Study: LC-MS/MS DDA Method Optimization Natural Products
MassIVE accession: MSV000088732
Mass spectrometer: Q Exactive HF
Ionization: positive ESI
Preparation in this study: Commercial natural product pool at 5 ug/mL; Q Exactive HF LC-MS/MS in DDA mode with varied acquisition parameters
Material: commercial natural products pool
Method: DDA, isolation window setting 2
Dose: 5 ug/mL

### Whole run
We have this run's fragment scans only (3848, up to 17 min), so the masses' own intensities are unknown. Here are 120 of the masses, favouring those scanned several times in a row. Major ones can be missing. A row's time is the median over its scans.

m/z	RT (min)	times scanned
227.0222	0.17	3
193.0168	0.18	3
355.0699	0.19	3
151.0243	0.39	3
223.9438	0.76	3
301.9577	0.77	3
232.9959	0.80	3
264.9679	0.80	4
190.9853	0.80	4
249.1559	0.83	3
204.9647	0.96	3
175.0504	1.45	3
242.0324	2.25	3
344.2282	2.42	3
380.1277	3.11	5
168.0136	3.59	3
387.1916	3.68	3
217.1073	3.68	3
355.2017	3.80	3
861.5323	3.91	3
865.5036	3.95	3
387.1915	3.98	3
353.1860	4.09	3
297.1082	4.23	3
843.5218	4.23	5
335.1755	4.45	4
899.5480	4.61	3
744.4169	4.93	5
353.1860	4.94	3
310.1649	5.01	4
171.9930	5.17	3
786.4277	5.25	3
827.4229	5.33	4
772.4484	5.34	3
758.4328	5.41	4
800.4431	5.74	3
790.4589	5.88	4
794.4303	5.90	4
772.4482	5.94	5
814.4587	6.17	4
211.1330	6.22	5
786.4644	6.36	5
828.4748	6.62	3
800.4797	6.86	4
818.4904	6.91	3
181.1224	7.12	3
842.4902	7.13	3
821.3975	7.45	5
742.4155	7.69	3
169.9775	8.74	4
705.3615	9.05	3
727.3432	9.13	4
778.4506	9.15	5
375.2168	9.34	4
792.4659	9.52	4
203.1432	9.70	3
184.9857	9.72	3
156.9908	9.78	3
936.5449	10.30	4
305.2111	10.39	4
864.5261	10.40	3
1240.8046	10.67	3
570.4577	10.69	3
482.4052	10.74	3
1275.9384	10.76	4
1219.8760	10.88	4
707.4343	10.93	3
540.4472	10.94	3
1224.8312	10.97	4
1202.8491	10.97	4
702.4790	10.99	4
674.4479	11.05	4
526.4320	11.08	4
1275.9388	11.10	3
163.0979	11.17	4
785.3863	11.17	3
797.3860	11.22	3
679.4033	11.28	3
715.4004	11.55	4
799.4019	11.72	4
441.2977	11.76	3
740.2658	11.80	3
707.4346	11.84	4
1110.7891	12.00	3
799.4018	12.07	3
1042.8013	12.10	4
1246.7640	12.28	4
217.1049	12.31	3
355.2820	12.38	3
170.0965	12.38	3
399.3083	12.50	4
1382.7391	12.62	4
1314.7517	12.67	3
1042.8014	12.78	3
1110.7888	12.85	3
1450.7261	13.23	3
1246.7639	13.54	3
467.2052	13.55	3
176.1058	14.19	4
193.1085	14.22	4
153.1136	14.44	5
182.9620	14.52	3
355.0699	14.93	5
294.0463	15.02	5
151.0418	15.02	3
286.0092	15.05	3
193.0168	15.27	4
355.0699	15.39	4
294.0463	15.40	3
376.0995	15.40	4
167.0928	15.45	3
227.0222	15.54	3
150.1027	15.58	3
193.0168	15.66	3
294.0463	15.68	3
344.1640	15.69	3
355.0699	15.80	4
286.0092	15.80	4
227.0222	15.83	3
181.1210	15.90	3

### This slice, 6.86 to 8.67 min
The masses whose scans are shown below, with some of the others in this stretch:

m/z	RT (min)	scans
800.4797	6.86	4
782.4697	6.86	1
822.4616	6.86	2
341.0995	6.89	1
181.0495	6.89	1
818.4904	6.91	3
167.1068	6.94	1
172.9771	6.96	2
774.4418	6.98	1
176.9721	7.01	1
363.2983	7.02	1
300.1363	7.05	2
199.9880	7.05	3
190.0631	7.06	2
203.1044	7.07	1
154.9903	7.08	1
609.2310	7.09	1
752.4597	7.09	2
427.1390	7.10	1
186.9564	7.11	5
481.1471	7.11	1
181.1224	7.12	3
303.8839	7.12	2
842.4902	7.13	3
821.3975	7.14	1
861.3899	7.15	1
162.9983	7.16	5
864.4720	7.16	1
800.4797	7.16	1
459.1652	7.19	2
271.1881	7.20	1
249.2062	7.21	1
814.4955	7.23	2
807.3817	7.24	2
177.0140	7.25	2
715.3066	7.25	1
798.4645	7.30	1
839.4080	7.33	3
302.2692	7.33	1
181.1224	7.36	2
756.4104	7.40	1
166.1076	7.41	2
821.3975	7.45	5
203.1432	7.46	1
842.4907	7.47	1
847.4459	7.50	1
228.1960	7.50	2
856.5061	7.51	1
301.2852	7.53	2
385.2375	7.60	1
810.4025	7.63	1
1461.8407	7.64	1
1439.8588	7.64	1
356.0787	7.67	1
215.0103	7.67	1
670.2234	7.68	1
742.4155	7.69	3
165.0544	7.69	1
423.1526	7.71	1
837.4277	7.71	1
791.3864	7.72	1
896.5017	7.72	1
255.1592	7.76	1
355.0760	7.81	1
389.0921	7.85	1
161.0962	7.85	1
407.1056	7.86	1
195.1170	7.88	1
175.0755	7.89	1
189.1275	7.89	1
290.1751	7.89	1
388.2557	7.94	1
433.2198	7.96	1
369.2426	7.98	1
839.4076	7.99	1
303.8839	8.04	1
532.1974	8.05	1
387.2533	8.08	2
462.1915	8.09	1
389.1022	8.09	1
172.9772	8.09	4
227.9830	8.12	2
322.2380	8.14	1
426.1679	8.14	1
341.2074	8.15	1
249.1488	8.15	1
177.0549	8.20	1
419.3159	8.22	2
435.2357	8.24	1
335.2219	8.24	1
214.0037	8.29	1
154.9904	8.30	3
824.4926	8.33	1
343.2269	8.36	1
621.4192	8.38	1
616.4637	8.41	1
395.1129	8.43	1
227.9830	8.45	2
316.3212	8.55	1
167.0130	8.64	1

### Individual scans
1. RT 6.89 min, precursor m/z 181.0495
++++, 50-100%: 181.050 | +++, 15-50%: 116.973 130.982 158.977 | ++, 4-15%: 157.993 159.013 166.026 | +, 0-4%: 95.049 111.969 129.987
Composition C9H9O4+; not identified further. This scan alone may not settle the call.

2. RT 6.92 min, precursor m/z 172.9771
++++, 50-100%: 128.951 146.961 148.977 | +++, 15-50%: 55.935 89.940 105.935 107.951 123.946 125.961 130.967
Likely inorganic or metal-containing ion. Estimated probability 0.80.

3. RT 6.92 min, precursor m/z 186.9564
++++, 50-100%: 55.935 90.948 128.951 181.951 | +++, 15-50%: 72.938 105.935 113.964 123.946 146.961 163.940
Likely inorganic or metal-containing ion. Estimated probability 0.80.

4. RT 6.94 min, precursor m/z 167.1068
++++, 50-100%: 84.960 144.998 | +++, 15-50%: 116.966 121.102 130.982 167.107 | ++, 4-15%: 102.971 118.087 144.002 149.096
C10H15O2+; most likely C10H14O2 as [M+H]+. No structure assigned. Some main peaks are unassigned, so the spectrum may be mixed.

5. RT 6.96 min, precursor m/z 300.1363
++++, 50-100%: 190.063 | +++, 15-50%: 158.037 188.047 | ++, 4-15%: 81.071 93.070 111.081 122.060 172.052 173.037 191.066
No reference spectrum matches. Candidate ion formulas, none certain: C14H23NO4P+, score 0.40. Small ions: 122.060 C7H8NO+, 111.081 C7H11O+, 93.070 C7H9+.

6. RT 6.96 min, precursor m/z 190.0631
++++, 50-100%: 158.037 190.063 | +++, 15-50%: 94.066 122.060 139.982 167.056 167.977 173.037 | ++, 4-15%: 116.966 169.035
Composition C8H13ClNO2+; not identified further. This scan alone may not settle the call. Estimated probability 0.96.
Fragment ions: 94.066 = C6H8N+; 122.060 = C7H8NO+; 158.037 = C7H9ClNO+; 173.037 = C8H10ClO2+; 190.063 = C8H13ClNO2+ (precursor)

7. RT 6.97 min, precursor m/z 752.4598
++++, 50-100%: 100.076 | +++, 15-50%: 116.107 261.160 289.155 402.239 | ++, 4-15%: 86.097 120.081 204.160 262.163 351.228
[M+H]+ of C41H61N5O8; a weak lead is CC(C)CC(NC(=O)C(Cc1ccccc1)NC(=O)C(CC(C)(C)C)NC(=O)C(CCc1ccccc1)NC(=O)CN1CCOCC1)C(=O)C(C)(O)CO or something close to it. Estimated probability 0.52. Class: Carboxylic acids and derivatives.
Fragment ions: 86.097 = C5H12N+; 100.076 = C5H10NO+; 116.107 = C6H14NO+; 120.081 = C8H10N+; 204.160 = C10H22NO3+; 261.160 = C15H21N2O2+; 289.155 = C16H21N2O3+; 351.228 = C19H31N2O4+; 402.239 = C22H32N3O4+

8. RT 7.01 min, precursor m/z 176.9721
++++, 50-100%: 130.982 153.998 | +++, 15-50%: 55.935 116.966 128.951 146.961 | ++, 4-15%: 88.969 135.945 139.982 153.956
Likely inorganic or metal-containing ion. Estimated probability 0.80.

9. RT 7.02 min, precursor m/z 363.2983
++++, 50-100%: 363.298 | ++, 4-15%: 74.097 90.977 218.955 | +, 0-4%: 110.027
Composition C20H40N2NaO2+; not identified further. Another ion of the same compound would help confirm this.

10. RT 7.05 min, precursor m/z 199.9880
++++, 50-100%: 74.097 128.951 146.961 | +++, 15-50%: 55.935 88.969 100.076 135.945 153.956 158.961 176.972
Likely inorganic or metal-containing ion. Estimated probability 0.80.

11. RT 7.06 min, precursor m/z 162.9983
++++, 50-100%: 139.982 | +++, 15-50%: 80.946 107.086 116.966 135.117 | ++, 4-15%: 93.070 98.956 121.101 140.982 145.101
Likely inorganic or metal-containing ion. This scan alone may not settle the call. Estimated probability 0.78.

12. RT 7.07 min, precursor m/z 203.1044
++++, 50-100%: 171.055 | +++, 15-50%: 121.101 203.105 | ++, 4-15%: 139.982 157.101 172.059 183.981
Composition C11H16NaO2+; not identified further. Another ion of the same compound would help confirm this.

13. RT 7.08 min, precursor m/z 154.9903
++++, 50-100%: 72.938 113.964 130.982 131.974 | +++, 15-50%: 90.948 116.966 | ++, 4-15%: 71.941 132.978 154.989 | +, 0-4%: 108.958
Likely inorganic or metal-containing ion. Estimated probability 0.80.

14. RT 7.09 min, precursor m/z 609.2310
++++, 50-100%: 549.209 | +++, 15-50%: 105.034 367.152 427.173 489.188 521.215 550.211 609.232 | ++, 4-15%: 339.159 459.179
[M+Na]+ of C31H38O11; best candidate, uncertain: Baccatin III, CC(=O)OC1C(=O)C2(C)C(O)CC3OCC3(OC(C)=O)C2C(OC(=O)c2ccccc2)C2(O)CC(O)C(C)=C1C2(C)C. Estimated probability 0.60. Class: Prenol lipids.
Ranked candidates for C31H38O11 [M+Na]+: 0.60 Baccatin III, CC(=O)OC1C(=O)C2(C)C(O)CC3OCC3(OC(C)=O)C2C(OC(=O)c2ccccc2)C2(O)CC(O)C(C)=C1C2(C)C; 0.12 CC(=O)OC1CC2(O)C(OC(=O)c3ccccc3)C3C4(OC(C)=O)COC4CC(O)C3(C)C(=O)C(O)C(=C1C)C2(C)C; 0.07 CC(=O)OC12COC1CC(O)C1(C)C(=O)C(O)C3=C(C)C(O)CC(OC(C)=O)(C(OC(=O)c4ccccc4)C21)C3(C)C; 0.21 not listed
Fragment ions: 105.034 = C7H5O+; 367.152 = C20H24NaO5+; 427.173 = C22H28NaO7+; 459.179 = C26H28NaO6+; 489.188 = C27H30NaO7+; 521.215 = C28H34NaO8+; 549.209 = C29H34NaO9+; 609.232 = C31H38NaO11+ (precursor)

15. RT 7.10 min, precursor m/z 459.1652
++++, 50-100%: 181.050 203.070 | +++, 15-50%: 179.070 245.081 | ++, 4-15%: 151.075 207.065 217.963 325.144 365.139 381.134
Tentative composition C24H27O9+. Estimated probability 0.86.
Fragment ions: 151.075 = C9H11O2+; 179.070 = C10H11O3+; 181.050 = C9H9O4+; 203.070 = C12H11O3+; 207.065 = C11H11O4+; 245.081 = C14H13O4+; 325.144 = C20H21O4+; 365.139 = C22H21O5+; 381.134 = C22H21O6+

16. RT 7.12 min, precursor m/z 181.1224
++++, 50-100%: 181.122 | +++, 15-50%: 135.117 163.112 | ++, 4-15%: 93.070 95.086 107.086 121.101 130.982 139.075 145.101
Likely Dihydroactinidiolide, CC1(C)CCCC2(C)OC(=O)C=C12 (C11H16O2, [M+H]+). Estimated probability 0.82. Class: Benzofurans.
Ranked candidates for C11H16O2 [M+H]+: 0.82 Dihydroactinidiolide, CC1(C)CCCC2(C)OC(=O)C=C12; 0.18 not listed
Fragment ions: 93.070 = C7H9+; 95.086 = C7H11+; 107.086 = C8H11+; 121.101 = C9H13+; 135.117 = C10H15+; 139.075 = C8H11O2+; 145.101 = C11H13+; 163.112 = C11H15O+; 181.122 = C11H17O2+ (precursor)

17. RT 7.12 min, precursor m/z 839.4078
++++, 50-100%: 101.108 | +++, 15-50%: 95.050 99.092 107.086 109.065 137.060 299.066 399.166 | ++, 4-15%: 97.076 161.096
C43H59N4O13+; most likely C43H58N4O13 as [M+H]+. No structure assigned. Estimated probability 0.93. Class: Naphthofurans.
Ranked candidates for C43H58N4O13 [M+H]+: 0.15 COC1C=COC2(C)Oc3c(C)c(O)c4c(O)c(c(C=NN5CCN(C)CC5)c(O)c4c3C2=O)NC(=O)C(C)=CC=CC(C)(O)C(O)C(C)C(O)C(C)C(OC(C)=O)C1C; 0.08 COC1C=COC2(C)Oc3c(C)c(O)c4c(O)c(c(C=NN5CCN(C)CC5)c(O)c4c3C2=O)NC(=O)C(C)=CC=CC(CO)C(O)C(C)C(O)C(C)C(OC(C)=O)C1C; 0.05 COC1C=COC2(C)Oc3c(C)c(O)c4c(O)c(c(C=NN5CCN(C)CC5)c(O)c4c3C2=O)NC(=O)C(C)=CC2OC2C(C)C(O)C(C)C(O)C(C)C(OC(C)=O)C1C; 0.72 not listed
Fragment ions: 95.050 = C6H7O+; 97.076 = C5H9N2+; 99.092 = C5H11N2+; 101.108 = C5H13N2+; 107.086 = C8H11+; 109.065 = C7H9O+; 137.060 = C8H9O2+; 161.096 = C11H13O+; 299.066 = C15H11N2O5+

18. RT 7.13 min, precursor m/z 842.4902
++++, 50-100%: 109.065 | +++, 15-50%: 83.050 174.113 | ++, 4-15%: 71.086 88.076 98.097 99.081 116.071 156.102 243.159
[M+H]+ of C43H71NO15; a weak lead is CCCCCC(=O)OC1C(C)OC(OC2C(C)OC(OC3C(CC=O)CC(C)C(O)C=CC=CCC(C)OC(=O)CC(OC(C)=O)C3OC)C(O)C2N(C)C)CC1(C)O or something close to it. Estimated probability 0.53. Class: Carboxylic acids and derivatives.
Ranked candidates for C43H71NO15 [M+H]+: 0.16 CCCCCC(=O)OC1C(C)OC(OC2C(C)OC(OC3C(CC=O)CC(C)C(O)C=CC=CCC(C)OC(=O)CC(OC(C)=O)C3OC)C(O)C2N(C)C)CC1(C)O; 0.10 COC1C(OC(C)=O)CC(=O)OC(C)CC=CC=CC(O)C(C)CC(CC=O)C1OC1OC(C)C(OC2CC(C)(O)C(OC(=O)CCC(C)C)C(C)O2)C(N(C)C)C1O; 0.03 CCC(=O)OC1CC(=O)OC(C)CC=CC=CC(O)C(C)CC(CC=O)C(OC2OC(C)C(OC3CC(C)(O)C(OC(=O)CC(C)C)C(C)O3)C(N(C)C)C2O)C1OC; 0.71 not listed
Fragment ions: 71.086 = C5H11+; 83.050 = C5H7O+; 88.076 = C4H10NO+; 98.097 = C6H12N+; 99.081 = C6H11O+; 109.065 = C7H9O+; 116.071 = C5H10NO2+; 156.102 = C8H14NO2+; 174.113 = C8H16NO3+; 243.159 = C13H23O4+

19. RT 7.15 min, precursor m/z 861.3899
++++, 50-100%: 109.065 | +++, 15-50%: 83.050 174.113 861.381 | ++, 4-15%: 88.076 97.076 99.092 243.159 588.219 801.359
[M+Na]+ of C43H58N4O13; a weak lead is COC1C=COC2(C)Oc3c(C)c(O)c4c(O)c(c(C=NN5CCN(C)CC5)c(O)c4c3C2=O)NC(=O)C(C)=CC2OC2C(C)C(O)C(C)C(O)C(C)C(OC(C)=O)C1C or something close to it. Estimated probability 0.52. Class: Naphthofurans. Another ion of the same compound would help confirm this.
Fragment ions: 83.050 = C5H7O+; 88.076 = C4H10NO+; 97.076 = C5H9N2+; 99.092 = C5H11N2+; 109.065 = C7H9O+; 174.113 = C8H16NO3+; 588.219 = C28H34N3O11+; 801.359 = C42H54N2NaO12+; 861.381 = C43H58N4NaO13+ (precursor)

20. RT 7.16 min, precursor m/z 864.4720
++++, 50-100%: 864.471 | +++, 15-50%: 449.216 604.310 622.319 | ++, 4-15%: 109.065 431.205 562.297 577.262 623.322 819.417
Elutes with scan 18, and together they fit one molecule, C43H71NO15, as [M+H]+ there and [M+Na]+ here. The ion is then C43H71NNaO15+.
Ranked candidates for C43H71NO15 [M+Na]+: 0.14 COC1C(OC(C)=O)CC(=O)OC(C)CC=CC=CC(O)C(C)CC(CC=O)C1OC1OC(C)C(OC2CC(C)(O)C(OC(=O)CCC(C)C)C(C)O2)C(N(C)C)C1O; 0.13 CCCCCC(=O)OC1C(C)OC(OC2C(C)OC(OC3C(CC=O)CC(C)C(O)C=CC=CCC(C)OC(=O)CC(OC(C)=O)C3OC)C(O)C2N(C)C)CC1(C)O; 0.10 COC1C(OC(C)=O)CC(=O)OC(C)CC=CC=CC(O)C(C)CC(CC=O)C1OC1OC(C)C(OC2CC(C)(OC)C(OC(=O)CC(C)C)C(C)O2)C(N(C)C)C1O; 0.63 not listed
Fragment ions: 109.065 = C7H9O+; 431.205 = C22H32NaO7+; 449.216 = C22H34NaO8+; 577.262 = C28H42NaO11+; 604.310 = C30H47NNaO10+; 622.319 = C30H49NNaO11+; 819.417 = C41H64NaO15+; 864.471 = C43H71NNaO15+ (precursor)

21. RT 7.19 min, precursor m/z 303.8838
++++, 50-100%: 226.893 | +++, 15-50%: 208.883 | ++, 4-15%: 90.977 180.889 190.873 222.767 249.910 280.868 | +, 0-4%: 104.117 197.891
Likely inorganic or metal-containing ion. Estimated probability 0.80.

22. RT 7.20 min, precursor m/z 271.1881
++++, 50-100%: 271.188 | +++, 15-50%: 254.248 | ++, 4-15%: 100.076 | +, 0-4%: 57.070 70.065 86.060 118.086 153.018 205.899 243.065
Composition C13H28NaO4+; not identified further. Another ion of the same compound would help confirm this.

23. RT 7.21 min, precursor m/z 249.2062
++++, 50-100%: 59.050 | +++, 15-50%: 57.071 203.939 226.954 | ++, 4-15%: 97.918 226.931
Tentative composition C13H29O4+. Estimated probability 0.66. Class: Organooxygen compounds.
Ranked candidates for C13H28O4 [M+H]+: 0.08 Tripropylene glycol butyl ether, CCCCOC(CC)OC(C)COC(O)CC; 0.07 Tri(propylene glycol) butyl ether, CCCCOCC(C)OCC(C)OCC(C)O; 0.05 3-[3-(3-butoxypropoxy)propoxy]propan-1-ol, CCCCOCCCOCCCOCCCO; 0.05 2-[2-(2-butoxypropoxy)propoxy]propan-1-ol, CCCCOC(C)COC(C)COC(C)CO; 0.75 not listed
Fragment ions: 57.071 = C4H9+; 59.050 = C3H7O+

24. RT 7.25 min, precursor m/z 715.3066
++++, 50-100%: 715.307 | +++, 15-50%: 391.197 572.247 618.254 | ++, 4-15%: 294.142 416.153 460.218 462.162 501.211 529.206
C35H44N6NaO9+; most likely C35H44N6O9 as [M+Na]+. No structure assigned. Estimated probability 0.81. Class: Peptidomimetics.
Fragment ions: 294.142 = C12H21N3NaO4+; 391.197 = C18H31O9+; 416.153 = C16H24N4O9+•; 460.218 = C20H31N5NaO6+; 572.247 = C29H35N5NaO6+; 618.254 = C30H37N5NaO8+; 715.307 = C35H44N6NaO9+ (precursor)

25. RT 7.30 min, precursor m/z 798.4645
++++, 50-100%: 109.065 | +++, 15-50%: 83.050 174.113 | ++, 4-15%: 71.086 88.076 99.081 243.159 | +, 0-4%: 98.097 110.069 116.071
[M+H]+ of C41H67NO14; a weak lead is CCC(=O)OC1CC(=O)OC(C)CC=CC=CC(O)C(C)CC(CC=O)C(OC2OC(C)C(OC3CC(C)(O)C(OC(=O)CC)C(C)O3)C(N(C)C)C2O)C1C or something close to it. Estimated probability 0.53.
Fragment ions: 71.086 = C5H11+; 83.050 = C5H7O+; 88.076 = C4H10NO+; 99.081 = C6H11O+; 109.065 = C7H9O+; 174.113 = C8H16NO3+; 243.159 = C13H23O4+

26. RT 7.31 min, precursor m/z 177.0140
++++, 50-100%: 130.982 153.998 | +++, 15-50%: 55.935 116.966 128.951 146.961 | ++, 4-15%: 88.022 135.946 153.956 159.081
Likely inorganic or metal-containing ion. This scan alone may not settle the call. Estimated probability 0.78.

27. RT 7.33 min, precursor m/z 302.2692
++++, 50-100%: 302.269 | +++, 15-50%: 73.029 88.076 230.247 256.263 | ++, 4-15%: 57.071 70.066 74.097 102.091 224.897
C17H36NO3+; most likely C17H35NO3 as [M+H]+. No structure assigned. Estimated probability 0.73.
Fragment ions: 57.071 = C4H9+; 70.066 = C4H8N+; 73.029 = C3H5O2+; 74.097 = C4H12N+; 88.076 = C4H10NO+; 102.091 = C5H12NO+; 230.247 = C14H32NO+; 256.263 = C16H34NO+; 302.269 = C17H36NO3+ (precursor)

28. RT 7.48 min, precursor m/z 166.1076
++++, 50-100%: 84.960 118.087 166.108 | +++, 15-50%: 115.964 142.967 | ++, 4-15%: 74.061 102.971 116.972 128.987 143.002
Tentative composition C6H16NO4+. Some main peaks are unassigned, so the spectrum may be mixed.

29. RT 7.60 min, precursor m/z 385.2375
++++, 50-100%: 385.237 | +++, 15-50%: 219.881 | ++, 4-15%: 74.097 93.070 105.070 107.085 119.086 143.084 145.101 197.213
Tentative composition C24H33O4+. Estimated probability 0.89.
Ranked candidates for C24H32O4 [M+H]+: 0.13 Resibufogenin, CC12CCC(O)CC1CCC1C2CCC2(C)C(c3ccc(=O)oc3)CC3OC312; 0.87 not listed
Fragment ions: 93.070 = C7H9+; 105.070 = C8H9+; 107.085 = C8H11+; 119.086 = C9H11+; 145.101 = C11H13+; 385.237 = C24H33O4+ (precursor)

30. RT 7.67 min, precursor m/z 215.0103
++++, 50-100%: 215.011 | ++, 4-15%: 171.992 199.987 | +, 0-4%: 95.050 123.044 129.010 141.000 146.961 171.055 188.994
Likely metal adduct ion. Estimated probability 0.62.

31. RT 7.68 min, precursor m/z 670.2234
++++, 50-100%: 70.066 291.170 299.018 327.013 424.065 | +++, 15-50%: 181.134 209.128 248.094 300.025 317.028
[M+H]+ of C32H40BrN5O6; a weak lead is CC(C)CC1C(=O)N2CCCC2C2(O)OC(NC(=O)C3(O)C=C4c5cccc6[nH]c(Br)c(c56)CC4N(C)C3)(C(C)C)C(=O)N12 or something close to it. Estimated probability 0.52. Class: Ergoline and derivatives.
Ranked candidates for C32H40BrN5O6 [M+H]+: 0.26 CC(C)CC1C(=O)N2CCCC2C2(O)OC(NC(=O)C3(O)C=C4c5cccc6[nH]c(Br)c(c56)CC4N(C)C3)(C(C)C)C(=O)N12; 0.06 CCC(C)C1C(=O)N2CCCC2C2(O)OC(NC(=O)C3(O)C=C4c5cccc6[nH]c(Br)c(c56)CC4N(C)C3)(C(C)C)C(=O)N12 (in silico); 0.68 not listed
Fragment ions: 70.066 = C4H8N+; 181.134 = C10H17N2O+; 209.128 = C11H17N2O2+; 248.094 = C14H10N5+; 291.170 = C16H23N2O3+; 317.028 = C15H14BrN2O+; 327.013 = C16H12BrN2O+; 424.065 = C21H19BrN3O2+

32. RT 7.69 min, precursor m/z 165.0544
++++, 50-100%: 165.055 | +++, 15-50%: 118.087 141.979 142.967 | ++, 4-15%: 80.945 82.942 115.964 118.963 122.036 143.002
Tentative composition C9H9O3+. This scan alone may not settle the call.

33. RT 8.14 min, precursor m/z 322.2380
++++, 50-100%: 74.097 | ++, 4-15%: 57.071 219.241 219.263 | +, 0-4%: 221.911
C19H32NO3+; most likely C19H31NO3 as [M+H]+. No structure assigned. Estimated probability 0.73.
Ranked candidates for C19H32NO3 [M]+: 0.16 CC[N+](C)(C)CC1C(=O)OC23C(CCC4(C)OC42)C(C)CCC13; 0.84 not listed
Fragment ions: 57.071 = C4H9+; 74.097 = C4H12N+

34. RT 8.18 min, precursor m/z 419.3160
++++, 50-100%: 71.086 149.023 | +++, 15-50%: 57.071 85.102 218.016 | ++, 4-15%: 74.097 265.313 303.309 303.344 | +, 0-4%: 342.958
C26H43O4+; most likely C26H42O4 as [M+H]+. No structure assigned. Estimated probability 0.96. Class: Benzene and substituted derivatives.
Fragment ions: 57.071 = C4H9+; 71.086 = C5H11+; 85.102 = C6H13+; 149.023 = C8H5O3+

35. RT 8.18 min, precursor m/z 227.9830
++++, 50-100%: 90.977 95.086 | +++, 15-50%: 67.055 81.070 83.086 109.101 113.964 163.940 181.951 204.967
Probably not a sample metabolite as such: iron adduct ion, FeC6H8N2O4+. This scan alone may not settle the call. Estimated probability 0.82.

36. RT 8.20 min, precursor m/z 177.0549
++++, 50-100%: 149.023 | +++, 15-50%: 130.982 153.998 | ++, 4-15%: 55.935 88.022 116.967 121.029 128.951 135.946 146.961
[M+H-H2O]+ of C10H10O4; best candidate, uncertain: Monoethyl phthalate, CCOC(=O)c1ccccc1C(=O)O. Estimated probability 0.60.
Ranked candidates for C10H10O4 [M+H-H2O]+: 0.60 Monoethyl phthalate, CCOC(=O)c1ccccc1C(=O)O; 0.40 not listed
Fragment ions: 121.029 = C7H5O2+; 149.023 = C8H5O3+

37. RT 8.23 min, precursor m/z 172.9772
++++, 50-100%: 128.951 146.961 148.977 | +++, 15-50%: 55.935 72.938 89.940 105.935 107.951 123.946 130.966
Likely inorganic or metal-containing ion. Estimated probability 0.80.

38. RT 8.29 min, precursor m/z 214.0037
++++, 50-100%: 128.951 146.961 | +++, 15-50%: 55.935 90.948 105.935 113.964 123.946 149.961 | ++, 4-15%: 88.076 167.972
Likely inorganic or metal-containing ion. Estimated probability 0.80.

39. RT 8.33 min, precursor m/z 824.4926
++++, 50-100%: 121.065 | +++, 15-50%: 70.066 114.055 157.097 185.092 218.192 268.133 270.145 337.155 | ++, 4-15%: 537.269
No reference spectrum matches. No formula scored well. Small ions: 121.065 C8H9O+, 114.055 C5H8NO2+.

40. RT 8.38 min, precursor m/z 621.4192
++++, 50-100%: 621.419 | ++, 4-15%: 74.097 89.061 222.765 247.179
Composition C30H62NaO11+; not identified further. Another ion of the same compound would help confirm this.

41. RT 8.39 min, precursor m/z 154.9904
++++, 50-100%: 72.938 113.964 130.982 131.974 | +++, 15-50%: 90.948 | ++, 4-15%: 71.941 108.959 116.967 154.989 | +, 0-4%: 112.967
Likely inorganic or metal-containing ion. Estimated probability 0.80.

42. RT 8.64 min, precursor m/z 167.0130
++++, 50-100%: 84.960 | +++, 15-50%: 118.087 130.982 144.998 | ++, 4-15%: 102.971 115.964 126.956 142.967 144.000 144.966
Likely inorganic or metal-containing ion. Estimated probability 0.80.

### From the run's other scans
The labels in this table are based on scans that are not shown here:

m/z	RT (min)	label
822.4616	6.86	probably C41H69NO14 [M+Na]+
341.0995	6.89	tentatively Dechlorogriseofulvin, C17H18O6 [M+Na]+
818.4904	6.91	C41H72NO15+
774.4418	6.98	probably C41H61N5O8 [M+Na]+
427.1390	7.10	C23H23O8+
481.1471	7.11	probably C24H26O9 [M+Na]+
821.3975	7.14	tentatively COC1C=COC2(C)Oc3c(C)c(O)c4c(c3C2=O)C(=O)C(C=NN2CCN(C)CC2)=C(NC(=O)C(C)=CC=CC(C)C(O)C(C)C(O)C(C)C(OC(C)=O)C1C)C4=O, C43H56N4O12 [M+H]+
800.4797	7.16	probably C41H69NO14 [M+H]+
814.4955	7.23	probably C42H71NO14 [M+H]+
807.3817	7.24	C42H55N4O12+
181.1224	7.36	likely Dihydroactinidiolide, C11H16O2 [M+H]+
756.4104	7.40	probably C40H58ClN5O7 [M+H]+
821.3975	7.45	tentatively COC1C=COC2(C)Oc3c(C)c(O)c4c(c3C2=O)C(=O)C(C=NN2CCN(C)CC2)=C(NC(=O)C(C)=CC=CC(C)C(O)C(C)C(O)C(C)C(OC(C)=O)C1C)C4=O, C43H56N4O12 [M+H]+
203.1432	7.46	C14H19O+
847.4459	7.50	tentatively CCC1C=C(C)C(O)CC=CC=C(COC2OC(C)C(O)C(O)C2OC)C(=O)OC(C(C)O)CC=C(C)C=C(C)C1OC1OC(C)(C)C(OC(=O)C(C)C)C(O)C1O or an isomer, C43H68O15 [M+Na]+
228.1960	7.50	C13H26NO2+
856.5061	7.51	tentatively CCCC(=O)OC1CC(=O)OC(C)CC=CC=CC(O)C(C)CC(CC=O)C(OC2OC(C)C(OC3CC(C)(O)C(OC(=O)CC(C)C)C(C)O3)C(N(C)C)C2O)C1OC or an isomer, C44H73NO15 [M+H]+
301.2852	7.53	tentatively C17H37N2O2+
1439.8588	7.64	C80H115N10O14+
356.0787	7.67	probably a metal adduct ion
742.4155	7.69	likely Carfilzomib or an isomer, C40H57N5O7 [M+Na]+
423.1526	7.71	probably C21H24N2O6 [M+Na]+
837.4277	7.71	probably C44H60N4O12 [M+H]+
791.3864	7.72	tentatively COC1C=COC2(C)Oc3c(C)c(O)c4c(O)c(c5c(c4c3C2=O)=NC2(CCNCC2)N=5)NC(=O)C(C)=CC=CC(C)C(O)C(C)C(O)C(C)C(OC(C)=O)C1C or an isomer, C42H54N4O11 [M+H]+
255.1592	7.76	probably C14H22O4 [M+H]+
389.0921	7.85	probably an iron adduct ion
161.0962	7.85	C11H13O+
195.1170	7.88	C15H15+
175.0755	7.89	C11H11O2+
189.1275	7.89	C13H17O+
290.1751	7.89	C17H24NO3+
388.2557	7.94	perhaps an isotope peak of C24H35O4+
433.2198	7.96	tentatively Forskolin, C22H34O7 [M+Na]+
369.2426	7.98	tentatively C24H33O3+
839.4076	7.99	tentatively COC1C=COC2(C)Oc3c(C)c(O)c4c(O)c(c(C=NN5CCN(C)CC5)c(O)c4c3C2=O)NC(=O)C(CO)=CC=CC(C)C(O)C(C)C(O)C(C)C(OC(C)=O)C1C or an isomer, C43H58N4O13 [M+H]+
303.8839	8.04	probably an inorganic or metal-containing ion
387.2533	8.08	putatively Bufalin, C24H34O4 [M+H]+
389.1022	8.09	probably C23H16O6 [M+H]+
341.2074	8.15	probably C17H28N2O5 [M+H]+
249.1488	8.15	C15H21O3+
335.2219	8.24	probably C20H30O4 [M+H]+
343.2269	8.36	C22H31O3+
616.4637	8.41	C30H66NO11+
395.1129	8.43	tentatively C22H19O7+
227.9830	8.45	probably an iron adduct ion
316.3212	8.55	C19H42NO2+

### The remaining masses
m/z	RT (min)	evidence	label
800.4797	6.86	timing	probably [M+H]+ of the molecule that gives 822.4616 (C41H69NO14)
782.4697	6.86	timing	probably [M+H-H2O]+ of the molecule that gives 822.4616 (C41H69NO14)
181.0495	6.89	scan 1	probably C9H9O4+
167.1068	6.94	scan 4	probably C10H14O2 [M+H]+ (the spectrum may be mixed)
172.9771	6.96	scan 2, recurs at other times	probably an inorganic or metal-containing ion (perhaps background, or a peak's tail)
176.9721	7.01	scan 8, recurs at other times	probably an inorganic or metal-containing ion (perhaps background, or a peak's tail)
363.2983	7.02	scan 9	probably C20H40N2NaO2+
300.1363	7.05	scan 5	unknown
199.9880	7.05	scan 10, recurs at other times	probably an inorganic or metal-containing ion (perhaps background, or a peak's tail)
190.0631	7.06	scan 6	probably C8H13ClNO2+
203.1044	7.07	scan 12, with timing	probably [M+Na]+ of the molecule that gives 181.1224 (likely Dihydroactinidiolide)
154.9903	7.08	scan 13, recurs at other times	probably an inorganic or metal-containing ion (perhaps background, or a peak's tail)
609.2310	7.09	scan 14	tentatively Baccatin III, C31H38O11 [M+Na]+
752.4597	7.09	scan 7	tentatively CC(C)CC(NC(=O)C(Cc1ccccc1)NC(=O)C(CC(C)(C)C)NC(=O)C(CCc1ccccc1)NC(=O)CN1CCOCC1)C(=O)C(C)(O)CO or an isomer, C41H61N5O8 [M+H]+
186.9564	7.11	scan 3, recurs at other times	probably an inorganic or metal-containing ion (perhaps background, or a peak's tail)
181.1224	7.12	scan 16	likely Dihydroactinidiolide, C11H16O2 [M+H]+
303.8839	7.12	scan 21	probably an inorganic or metal-containing ion
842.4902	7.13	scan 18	tentatively CCCCCC(=O)OC1C(C)OC(OC2C(C)OC(OC3C(CC=O)CC(C)C(O)C=CC=CCC(C)OC(=O)CC(OC(C)=O)C3OC)C(O)C2N(C)C)CC1(C)O or an isomer, C43H71NO15 [M+H]+
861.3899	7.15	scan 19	tentatively COC1C=COC2(C)Oc3c(C)c(O)c4c(O)c(c(C=NN5CCN(C)CC5)c(O)c4c3C2=O)NC(=O)C(C)=CC2OC2C(C)C(O)C(C)C(O)C(C)C(OC(C)=O)C1C or an isomer, C43H58N4O13 [M+Na]+
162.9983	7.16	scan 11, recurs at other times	probably an inorganic or metal-containing ion (perhaps background, or a peak's tail)
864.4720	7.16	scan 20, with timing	probably [M+Na]+ of the molecule that gives 842.4902 (C43H71NO15)
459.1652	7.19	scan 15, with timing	probably [M+H]+ of the molecule that gives 481.1471 (C24H26O9)
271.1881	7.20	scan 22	probably C13H28NaO4+
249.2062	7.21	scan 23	tentatively C13H29O4+
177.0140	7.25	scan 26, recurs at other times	probably an inorganic or metal-containing ion (perhaps background, or a peak's tail)
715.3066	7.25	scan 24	probably C35H44N6O9 [M+Na]+
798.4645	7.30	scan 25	tentatively CCC(=O)OC1CC(=O)OC(C)CC=CC=CC(O)C(C)CC(CC=O)C(OC2OC(C)C(OC3CC(C)(O)C(OC(=O)CC)C(C)O3)C(N(C)C)C2O)C1C or an isomer, C41H67NO14 [M+H]+
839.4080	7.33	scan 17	probably C43H58N4O13 [M+H]+
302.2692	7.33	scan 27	probably C17H35NO3 [M+H]+
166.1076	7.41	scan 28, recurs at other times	tentatively C6H16NO4+ (the spectrum may be mixed) (perhaps background, or a peak's tail)
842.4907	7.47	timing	probably [M+NH4]+ of the molecule that gives 847.4459 (C43H68O15)
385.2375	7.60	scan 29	tentatively C24H33O4+
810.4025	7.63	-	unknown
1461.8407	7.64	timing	probably [2M+Na]+ of the molecule that gives 742.4155 (likely Carfilzomib or an isomer)
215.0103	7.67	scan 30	probably a metal adduct ion
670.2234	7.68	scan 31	tentatively CC(C)CC1C(=O)N2CCCC2C2(O)OC(NC(=O)C3(O)C=C4c5cccc6[nH]c(Br)c(c56)CC4N(C)C3)(C(C)C)C(=O)N12 or an isomer, C32H40BrN5O6 [M+H]+
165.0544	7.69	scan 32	tentatively C9H9O3+
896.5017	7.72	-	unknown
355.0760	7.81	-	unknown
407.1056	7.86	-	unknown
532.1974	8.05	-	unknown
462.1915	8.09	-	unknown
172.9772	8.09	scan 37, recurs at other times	probably an inorganic or metal-containing ion (perhaps background, or a peak's tail)
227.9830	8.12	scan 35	probably an iron adduct ion
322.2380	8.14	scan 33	probably C19H31NO3 [M+H]+
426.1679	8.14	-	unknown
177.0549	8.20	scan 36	tentatively Monoethyl phthalate, C10H10O4 [M+H-H2O]+, usually a lab contaminant
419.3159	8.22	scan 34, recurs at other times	probably C26H42O4 [M+H]+ (perhaps background, or a peak's tail)
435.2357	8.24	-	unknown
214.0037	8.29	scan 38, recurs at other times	probably an inorganic or metal-containing ion (perhaps background, or a peak's tail)
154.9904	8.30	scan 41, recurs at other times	probably an inorganic or metal-containing ion (perhaps background, or a peak's tail)
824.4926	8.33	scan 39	unknown
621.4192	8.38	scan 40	probably C30H62NaO11+
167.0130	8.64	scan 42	probably an inorganic or metal-containing ion

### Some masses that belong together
- At 6.86 min, 3 masses probably come from one molecule, C41H69NO14: 822.4616 [M+Na]+, 800.4797 [M+H]+ and 782.4697 [M+H-H2O]+.
- At 7.11 min, 2 masses probably come from one molecule, C24H26O9: 481.1471 [M+Na]+ and 459.1652 [M+H]+.
- At 7.12 min, 2 masses probably come from one molecule, likely Dihydroactinidiolide (C11H16O2): 181.1224 [M+H]+ and 203.1044 [M+Na]+.
- At 7.13 min, 2 masses probably come from one molecule, tentatively CCCCCC(=O)OC1C(C)OC(OC2C(C)OC(OC3C(CC=O)CC(C)C(O)C=CC=CCC(C)OC(=O)CC(OC(C)=O)C3OC)C(O)C2N(C)C)CC1(C)O or an isomer (C43H71NO15): 842.4902 [M+H]+ and 864.4720 [M+Na]+.
- At 7.50 min, 2 masses probably come from one molecule, tentatively CCC1C=C(C)C(O)CC=CC=C(COC2OC(C)C(O)C(O)C2OC)C(=O)OC(C(C)O)CC=C(C)C=C(C)C1OC1OC(C)(C)C(OC(=O)C(C)C)C(O)C1O or an isomer (C43H68O15): 847.4459 [M+Na]+ and 842.4907 [M+NH4]+.
- At 7.69 min, 2 masses probably come from one molecule, likely Carfilzomib or an isomer (C40H57N5O7): 742.4155 [M+Na]+ and 1461.8407 [2M+Na]+.